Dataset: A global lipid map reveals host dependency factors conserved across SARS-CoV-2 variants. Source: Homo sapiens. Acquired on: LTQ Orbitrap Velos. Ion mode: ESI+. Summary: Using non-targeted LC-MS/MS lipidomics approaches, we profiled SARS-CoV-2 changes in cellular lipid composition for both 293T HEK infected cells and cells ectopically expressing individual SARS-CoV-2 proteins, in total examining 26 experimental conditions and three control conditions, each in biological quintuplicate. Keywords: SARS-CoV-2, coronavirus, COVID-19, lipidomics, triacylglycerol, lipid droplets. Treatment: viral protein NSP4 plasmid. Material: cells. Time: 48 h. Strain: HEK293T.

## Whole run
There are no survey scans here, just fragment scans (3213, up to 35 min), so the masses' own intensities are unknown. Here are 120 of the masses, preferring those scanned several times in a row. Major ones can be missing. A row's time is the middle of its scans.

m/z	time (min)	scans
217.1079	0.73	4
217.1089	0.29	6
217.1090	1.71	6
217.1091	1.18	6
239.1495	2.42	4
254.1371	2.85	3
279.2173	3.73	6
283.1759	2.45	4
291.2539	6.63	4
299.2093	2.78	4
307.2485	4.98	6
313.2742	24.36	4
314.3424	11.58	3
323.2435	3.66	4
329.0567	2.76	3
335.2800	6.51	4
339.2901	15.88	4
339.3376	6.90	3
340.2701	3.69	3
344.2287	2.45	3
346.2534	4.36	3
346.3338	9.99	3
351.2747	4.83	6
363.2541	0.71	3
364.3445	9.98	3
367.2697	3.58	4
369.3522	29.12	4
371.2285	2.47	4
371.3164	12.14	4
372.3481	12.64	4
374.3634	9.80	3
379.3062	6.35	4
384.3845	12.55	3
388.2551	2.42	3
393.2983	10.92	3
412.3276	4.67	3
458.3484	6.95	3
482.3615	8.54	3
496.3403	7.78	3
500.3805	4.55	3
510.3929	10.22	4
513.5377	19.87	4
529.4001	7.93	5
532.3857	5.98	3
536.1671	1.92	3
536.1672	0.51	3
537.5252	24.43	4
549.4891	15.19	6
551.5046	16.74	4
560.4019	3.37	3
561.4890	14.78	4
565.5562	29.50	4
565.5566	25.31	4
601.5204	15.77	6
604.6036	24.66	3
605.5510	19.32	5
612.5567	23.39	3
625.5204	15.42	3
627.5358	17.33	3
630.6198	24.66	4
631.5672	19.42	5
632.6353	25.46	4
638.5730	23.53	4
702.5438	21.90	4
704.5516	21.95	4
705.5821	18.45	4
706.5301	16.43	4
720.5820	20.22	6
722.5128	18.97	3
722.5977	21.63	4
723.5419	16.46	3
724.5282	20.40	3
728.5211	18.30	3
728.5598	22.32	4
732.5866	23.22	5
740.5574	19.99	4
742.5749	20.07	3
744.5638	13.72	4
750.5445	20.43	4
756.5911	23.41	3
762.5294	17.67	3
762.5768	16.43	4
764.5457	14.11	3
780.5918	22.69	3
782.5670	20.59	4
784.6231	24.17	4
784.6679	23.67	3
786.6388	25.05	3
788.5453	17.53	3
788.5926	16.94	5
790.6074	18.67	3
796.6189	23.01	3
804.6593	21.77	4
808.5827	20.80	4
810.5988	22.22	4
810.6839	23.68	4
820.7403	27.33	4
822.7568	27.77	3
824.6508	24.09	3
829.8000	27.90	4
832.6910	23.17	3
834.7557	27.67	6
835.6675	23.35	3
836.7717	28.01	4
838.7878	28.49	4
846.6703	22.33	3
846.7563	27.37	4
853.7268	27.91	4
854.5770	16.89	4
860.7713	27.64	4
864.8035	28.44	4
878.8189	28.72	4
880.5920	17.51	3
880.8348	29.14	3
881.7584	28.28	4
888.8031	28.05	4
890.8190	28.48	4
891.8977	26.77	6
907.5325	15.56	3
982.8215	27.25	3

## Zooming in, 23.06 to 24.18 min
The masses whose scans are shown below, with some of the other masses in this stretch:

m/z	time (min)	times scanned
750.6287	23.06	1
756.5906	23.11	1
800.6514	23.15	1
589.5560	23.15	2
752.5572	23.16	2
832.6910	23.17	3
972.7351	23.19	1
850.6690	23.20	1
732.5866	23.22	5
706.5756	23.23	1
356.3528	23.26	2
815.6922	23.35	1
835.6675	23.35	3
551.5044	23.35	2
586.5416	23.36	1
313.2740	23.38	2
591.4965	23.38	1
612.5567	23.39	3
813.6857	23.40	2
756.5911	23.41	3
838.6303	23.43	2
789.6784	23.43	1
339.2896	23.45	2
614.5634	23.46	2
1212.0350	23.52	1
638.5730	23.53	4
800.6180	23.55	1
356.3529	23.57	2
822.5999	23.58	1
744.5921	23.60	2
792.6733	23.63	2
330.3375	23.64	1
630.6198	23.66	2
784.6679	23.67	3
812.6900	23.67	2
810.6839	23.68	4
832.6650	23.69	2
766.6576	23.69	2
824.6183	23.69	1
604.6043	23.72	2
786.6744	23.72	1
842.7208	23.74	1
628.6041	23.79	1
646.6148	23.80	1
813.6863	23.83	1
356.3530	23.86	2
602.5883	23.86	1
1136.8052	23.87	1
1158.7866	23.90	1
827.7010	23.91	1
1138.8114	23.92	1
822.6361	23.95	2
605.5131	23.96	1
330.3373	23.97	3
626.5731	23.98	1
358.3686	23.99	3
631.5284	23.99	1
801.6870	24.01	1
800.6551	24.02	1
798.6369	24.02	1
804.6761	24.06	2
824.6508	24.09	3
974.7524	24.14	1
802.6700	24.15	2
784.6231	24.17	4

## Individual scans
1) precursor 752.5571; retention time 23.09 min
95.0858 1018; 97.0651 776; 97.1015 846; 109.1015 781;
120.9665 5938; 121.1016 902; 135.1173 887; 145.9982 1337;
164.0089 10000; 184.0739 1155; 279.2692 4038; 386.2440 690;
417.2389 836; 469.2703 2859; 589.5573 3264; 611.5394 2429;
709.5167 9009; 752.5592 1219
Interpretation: Tentative composition C41H80NNaO7P+. A better scan would help confirm this. (p = 0.88).
Assigned peaks: 95.0858 C7H11+; 97.0651 C6H9O+; 97.1015 C7H13+; 109.1015 C8H13+; 121.1016 C9H13+; 135.1173 C10H15+; 145.9982 C2H6NNaO3P+; 164.0089 C2H8NNaO4P+; 279.2692 C19H35O+; 386.2440 C18H38NNaO4P+; 417.2389 C19H39NaO6P+; 469.2703 C23H43NaO6P+; 589.5573 C39H73O3+ (C2H7NNaO4P lost); 611.5394 C39H72NaO3+ (C2H8NO4P lost); 709.5167 C39H75NaO7P+ (C2H5N lost); 752.5592 precursor

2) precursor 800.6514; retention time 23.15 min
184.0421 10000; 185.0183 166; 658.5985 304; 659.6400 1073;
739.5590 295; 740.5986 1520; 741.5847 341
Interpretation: Tentative composition C46H91NO7P+. A better scan would help confirm this.

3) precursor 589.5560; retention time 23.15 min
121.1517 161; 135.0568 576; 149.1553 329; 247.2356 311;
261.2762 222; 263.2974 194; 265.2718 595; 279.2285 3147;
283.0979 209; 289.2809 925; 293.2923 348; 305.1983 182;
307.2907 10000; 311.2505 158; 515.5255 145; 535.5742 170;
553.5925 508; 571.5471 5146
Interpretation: Tentative composition C39H73O3+. A better scan would help confirm this. Some main peaks are unassigned, so the spectrum may be mixed.

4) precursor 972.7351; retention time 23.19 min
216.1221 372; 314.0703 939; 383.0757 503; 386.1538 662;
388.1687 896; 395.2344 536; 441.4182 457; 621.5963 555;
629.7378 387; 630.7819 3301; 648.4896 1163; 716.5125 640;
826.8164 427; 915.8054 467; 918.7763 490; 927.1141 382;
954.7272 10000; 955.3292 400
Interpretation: Likely the lipid Hex2Cer 42:2;O2 (C54H101NO13, [M+H]+). (p = 0.75).
Assigned peaks: 954.7272 C54H100NO12+ (H2O lost)

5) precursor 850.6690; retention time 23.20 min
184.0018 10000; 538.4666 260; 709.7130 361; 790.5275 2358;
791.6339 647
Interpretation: Tentatively the lipid PC 42:3 (C50H94NO8P, [M+H-H2O]+). (p = 0.54).
Assigned peaks: 184.0018 C3H7NO6P+; 791.6339 C48H88O6P+ (C2H5NO lost)

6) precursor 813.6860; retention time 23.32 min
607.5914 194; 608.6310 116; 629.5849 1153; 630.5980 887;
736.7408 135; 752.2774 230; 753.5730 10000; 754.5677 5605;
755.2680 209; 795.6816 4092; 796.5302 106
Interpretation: Tentative composition C47H94N2O6P+. A better scan would help confirm this. Some main peaks are unassigned, so the spectrum may be mixed.

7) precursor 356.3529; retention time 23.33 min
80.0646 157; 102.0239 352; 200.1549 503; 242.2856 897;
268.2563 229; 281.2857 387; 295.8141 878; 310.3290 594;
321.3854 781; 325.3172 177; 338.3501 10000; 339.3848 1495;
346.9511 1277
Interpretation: The ion is C22H46NO2+. Some main peaks are unassigned, so the spectrum may be mixed.

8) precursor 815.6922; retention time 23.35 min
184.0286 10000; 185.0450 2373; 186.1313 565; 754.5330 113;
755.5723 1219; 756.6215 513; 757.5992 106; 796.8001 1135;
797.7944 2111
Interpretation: Likely the lipid SM 42:2;O2 (C47H93N2O6P, [M+H]+). The selected precursor is its M+2 isotope peak. (p = 0.71)

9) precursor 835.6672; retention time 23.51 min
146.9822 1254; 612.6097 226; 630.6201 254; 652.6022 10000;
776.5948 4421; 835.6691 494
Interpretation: Lipid SM 42:2;O2 (C47H93N2O6P, [M+Na]+); chains and positions are not fixed. (p = 0.95).
Assigned peaks: 146.9822 C2H5NaO4P+; 776.5948 C44H84NNaO6P+ (C3H9N lost); 835.6691 precursor

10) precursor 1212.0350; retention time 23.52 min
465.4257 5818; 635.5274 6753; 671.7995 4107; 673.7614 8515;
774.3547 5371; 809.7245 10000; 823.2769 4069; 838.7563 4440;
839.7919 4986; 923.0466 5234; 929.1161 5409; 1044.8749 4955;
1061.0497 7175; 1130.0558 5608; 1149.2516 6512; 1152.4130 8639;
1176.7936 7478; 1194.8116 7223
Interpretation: Tentative composition C74H140NaO10+. Another ion of the same compound would help confirm this.

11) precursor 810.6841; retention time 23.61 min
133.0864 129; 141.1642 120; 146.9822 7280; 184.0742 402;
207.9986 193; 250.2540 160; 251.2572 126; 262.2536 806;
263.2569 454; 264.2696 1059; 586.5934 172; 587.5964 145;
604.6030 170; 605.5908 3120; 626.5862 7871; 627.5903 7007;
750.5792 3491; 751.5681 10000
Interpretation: Tentative composition C48H92NO8+. Some main peaks are unassigned, so the spectrum may be mixed.

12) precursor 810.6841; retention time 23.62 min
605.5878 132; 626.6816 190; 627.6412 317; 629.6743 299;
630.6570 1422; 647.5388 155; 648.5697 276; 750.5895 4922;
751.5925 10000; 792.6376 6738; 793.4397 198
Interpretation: Tentative composition C48H92NO8+. A better scan would help confirm this. Some main peaks are unassigned, so the spectrum may be mixed.

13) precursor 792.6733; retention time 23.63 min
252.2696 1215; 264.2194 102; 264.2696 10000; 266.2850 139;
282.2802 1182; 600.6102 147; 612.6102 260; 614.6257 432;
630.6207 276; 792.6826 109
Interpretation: Likely the lipid HexCer 42:2;O2 (C48H91NO8, [M+H-H2O]+). (p = 0.82).
Assigned peaks: 252.2696 C17H34N+; 264.2696 C18H34N+; 282.2802 C18H36NO+; 614.6257 C42H80NO+ (C6H10O6 lost)

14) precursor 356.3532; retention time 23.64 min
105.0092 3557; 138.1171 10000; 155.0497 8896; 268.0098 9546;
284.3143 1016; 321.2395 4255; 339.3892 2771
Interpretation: Tentative composition C22H46NO2+. Some main peaks are unassigned, so the spectrum may be mixed.

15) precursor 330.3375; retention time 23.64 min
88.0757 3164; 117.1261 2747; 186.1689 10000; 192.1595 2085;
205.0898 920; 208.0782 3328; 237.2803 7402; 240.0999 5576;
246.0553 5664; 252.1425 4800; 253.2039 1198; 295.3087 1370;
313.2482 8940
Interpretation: Tentative composition C20H44NO2+. A better scan would help confirm this. Some main peaks are unassigned, so the spectrum may be mixed.

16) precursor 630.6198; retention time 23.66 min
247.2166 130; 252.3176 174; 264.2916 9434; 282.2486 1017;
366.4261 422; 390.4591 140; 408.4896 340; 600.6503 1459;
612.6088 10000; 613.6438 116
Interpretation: The ion is C42H80NO2+. A better scan would help confirm this. Some main peaks are unassigned, so the spectrum may be mixed.

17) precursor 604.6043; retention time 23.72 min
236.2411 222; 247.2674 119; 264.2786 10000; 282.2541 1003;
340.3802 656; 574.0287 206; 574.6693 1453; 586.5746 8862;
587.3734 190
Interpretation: The ion is C40H78NO2+. A better scan would help confirm this.

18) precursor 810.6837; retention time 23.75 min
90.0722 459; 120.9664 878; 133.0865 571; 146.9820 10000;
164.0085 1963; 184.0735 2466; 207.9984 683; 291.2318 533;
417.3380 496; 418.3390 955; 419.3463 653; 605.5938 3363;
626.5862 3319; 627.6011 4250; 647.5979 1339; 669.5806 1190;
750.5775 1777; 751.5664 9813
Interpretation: Tentative composition C48H92NO8+. A better scan would help confirm this.

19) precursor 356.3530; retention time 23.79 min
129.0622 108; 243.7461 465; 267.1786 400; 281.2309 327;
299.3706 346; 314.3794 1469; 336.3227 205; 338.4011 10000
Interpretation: The ion is C22H46NO2+. Some main peaks are unassigned, so the spectrum may be mixed.

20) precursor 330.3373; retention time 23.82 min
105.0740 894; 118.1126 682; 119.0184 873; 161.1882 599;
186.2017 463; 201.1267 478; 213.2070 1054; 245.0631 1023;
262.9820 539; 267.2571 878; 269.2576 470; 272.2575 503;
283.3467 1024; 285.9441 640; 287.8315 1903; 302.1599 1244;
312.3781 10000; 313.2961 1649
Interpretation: Tentative composition C20H44NO2+. Some main peaks are unassigned, so the spectrum may be mixed.

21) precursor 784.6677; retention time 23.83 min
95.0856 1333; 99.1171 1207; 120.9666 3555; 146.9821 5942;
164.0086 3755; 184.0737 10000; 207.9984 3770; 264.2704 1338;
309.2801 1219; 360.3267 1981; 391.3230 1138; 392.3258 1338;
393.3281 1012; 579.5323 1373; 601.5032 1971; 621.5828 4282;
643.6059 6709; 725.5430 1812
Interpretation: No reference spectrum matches. No formula scored well. Fragments with one fitting formula: 99.1171 C7H15+, 95.0856 C7H11+.

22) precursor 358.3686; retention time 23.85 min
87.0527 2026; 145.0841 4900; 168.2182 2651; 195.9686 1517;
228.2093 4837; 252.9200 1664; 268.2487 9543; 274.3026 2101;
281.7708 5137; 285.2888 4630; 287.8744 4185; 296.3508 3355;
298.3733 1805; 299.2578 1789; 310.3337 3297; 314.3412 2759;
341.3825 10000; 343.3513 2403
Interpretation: Tentative composition C22H48NO2+.

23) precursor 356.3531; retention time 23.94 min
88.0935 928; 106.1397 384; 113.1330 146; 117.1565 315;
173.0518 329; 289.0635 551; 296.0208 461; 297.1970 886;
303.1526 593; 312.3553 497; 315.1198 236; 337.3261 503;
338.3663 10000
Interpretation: The ion is C22H46NO2+. Some main peaks are unassigned, so the spectrum may be mixed.

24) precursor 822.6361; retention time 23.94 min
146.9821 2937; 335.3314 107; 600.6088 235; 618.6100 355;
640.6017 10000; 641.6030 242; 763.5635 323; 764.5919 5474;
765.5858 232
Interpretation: Tentative composition C46H90NNaO7P+. (p = 0.82). Likely class: Glycerophospholipids. A better scan would help confirm this.
Assigned peaks: 146.9821 C2H5NaO4P+; 764.5919 C43H84NNaO6P+ (C3H6O lost)

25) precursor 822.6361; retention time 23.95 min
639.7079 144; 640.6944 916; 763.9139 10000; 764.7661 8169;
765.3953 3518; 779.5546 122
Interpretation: Tentative composition C46H90NNaO7P+. A better scan would help confirm this. Some main peaks are unassigned, so the spectrum may be mixed.

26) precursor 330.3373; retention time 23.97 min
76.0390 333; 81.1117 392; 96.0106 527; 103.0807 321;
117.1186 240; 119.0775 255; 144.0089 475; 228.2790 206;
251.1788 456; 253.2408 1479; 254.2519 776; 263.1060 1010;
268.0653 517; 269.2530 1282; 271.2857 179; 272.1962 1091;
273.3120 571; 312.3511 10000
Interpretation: Tentative composition C20H44NO2+. Some main peaks are unassigned, so the spectrum may be mixed.

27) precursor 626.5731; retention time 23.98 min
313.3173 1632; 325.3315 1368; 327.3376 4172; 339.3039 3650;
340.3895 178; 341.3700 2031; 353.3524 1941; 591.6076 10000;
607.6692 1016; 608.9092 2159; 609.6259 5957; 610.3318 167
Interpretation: Tentative composition C38H76NO5+. A better scan would help confirm this. Some main peaks are unassigned, so the spectrum may be mixed.

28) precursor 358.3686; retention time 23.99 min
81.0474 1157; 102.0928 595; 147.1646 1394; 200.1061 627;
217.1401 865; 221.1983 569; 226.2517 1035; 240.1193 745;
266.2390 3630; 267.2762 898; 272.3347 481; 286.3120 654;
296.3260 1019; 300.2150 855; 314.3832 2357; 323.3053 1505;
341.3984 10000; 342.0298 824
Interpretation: Tentative composition C22H48NO2+. Some main peaks are unassigned, so the spectrum may be mixed.

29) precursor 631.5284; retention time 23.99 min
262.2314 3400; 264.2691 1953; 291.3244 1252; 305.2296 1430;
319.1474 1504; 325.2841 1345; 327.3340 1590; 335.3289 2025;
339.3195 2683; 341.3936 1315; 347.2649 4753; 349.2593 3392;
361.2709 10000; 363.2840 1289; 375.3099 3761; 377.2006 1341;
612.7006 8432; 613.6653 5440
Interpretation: Tentative composition C38H72NaO5+. Another ion of the same compound would help confirm this.

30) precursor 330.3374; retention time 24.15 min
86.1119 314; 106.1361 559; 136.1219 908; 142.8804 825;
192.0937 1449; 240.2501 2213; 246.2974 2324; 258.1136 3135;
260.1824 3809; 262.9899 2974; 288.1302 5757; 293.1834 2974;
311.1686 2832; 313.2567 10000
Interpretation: Tentative composition C20H44NO2+. Some main peaks are unassigned, so the spectrum may be mixed.

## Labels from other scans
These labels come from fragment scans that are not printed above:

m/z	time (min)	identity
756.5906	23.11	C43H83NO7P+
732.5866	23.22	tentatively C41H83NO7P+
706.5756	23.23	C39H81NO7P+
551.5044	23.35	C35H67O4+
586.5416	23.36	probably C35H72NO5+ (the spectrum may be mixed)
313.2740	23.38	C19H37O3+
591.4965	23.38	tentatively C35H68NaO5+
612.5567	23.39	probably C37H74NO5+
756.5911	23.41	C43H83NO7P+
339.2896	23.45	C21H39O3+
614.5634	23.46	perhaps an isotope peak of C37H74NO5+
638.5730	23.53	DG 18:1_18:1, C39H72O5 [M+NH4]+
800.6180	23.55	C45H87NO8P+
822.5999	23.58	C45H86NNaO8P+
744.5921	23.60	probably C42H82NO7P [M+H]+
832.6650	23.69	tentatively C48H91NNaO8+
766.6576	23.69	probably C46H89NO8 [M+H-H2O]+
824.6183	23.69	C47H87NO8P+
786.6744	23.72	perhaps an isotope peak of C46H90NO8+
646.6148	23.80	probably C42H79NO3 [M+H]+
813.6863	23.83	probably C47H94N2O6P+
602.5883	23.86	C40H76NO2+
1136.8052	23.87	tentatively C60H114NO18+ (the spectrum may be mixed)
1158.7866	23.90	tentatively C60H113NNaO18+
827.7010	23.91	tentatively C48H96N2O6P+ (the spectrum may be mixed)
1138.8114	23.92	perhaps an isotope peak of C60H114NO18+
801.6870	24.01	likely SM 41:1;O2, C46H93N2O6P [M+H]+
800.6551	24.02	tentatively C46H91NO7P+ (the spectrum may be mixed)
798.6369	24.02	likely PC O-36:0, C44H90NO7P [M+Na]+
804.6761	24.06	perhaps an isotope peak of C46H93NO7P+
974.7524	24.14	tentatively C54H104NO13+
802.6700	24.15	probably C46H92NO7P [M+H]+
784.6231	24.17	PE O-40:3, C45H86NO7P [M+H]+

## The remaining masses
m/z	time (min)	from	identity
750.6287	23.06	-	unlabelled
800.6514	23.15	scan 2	tentatively C46H91NO7P+
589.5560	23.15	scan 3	tentatively C39H73O3+ (the spectrum may be mixed)
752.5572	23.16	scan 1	tentatively C41H80NNaO7P+
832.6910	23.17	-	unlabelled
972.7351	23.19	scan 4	likely Hex2Cer 42:2;O2, C54H101NO13 [M+H]+
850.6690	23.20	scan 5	tentatively PC 42:3, C50H94NO8P [M+H-H2O]+
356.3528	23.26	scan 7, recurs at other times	probably C22H46NO2+ (the spectrum may be mixed) (perhaps background, or a peak's tail)
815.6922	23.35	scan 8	perhaps an isotope peak of C47H94N2O6P+
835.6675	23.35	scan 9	SM 42:2;O2, C47H93N2O6P [M+Na]+
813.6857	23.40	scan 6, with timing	probably [M+H]+ of the molecule that gives 835.6675 (SM 42:2;O2)
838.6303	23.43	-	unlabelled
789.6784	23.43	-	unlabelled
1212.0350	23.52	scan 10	tentatively C74H140NaO10+
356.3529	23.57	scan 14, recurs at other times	tentatively C22H46NO2+ (the spectrum may be mixed) (perhaps background, or a peak's tail)
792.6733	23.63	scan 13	likely HexCer 42:2;O2, C48H91NO8 [M+H-H2O]+
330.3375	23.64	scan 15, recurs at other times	tentatively C20H44NO2+ (the spectrum may be mixed) (perhaps background, or a peak's tail)
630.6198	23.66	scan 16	probably C42H80NO2+ (the spectrum may be mixed)
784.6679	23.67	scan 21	unlabelled
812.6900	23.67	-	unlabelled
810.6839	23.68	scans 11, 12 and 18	tentatively C48H92NO8+ (the spectrum may be mixed)
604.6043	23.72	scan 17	probably C40H78NO2+
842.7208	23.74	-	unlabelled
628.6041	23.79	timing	probably [M+H-H2O]+ of the molecule that gives 646.6148 (C42H79NO3)
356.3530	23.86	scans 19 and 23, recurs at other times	probably C22H46NO2+ (the spectrum may be mixed) (perhaps background, or a peak's tail)
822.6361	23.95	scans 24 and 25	tentatively C46H90NNaO7P+
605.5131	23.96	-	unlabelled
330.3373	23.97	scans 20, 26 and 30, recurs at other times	tentatively C20H44NO2+ (the spectrum may be mixed) (perhaps background, or a peak's tail)
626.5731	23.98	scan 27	tentatively C38H76NO5+ (the spectrum may be mixed)
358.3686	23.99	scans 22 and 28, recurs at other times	tentatively C22H48NO2+ (perhaps background, or a peak's tail)
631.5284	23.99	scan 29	tentatively C38H72NaO5+
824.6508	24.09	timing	probably [M+Na]+ of the molecule that gives 802.6700 (C46H92NO7P)

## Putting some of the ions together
- At 23.35 min, 2 masses probably come from one molecule, SM 42:2;O2 (C47H93N2O6P): 835.6675 [M+Na]+ and 813.6857 [M+H]+.
- At 23.80 min, 2 masses probably come from one molecule, C42H79NO3: 646.6148 [M+H]+ and 628.6041 [M+H-H2O]+.
- At 24.15 min, 2 masses probably come from one molecule, C46H92NO7P: 802.6700 [M+H]+ and 824.6508 [M+Na]+.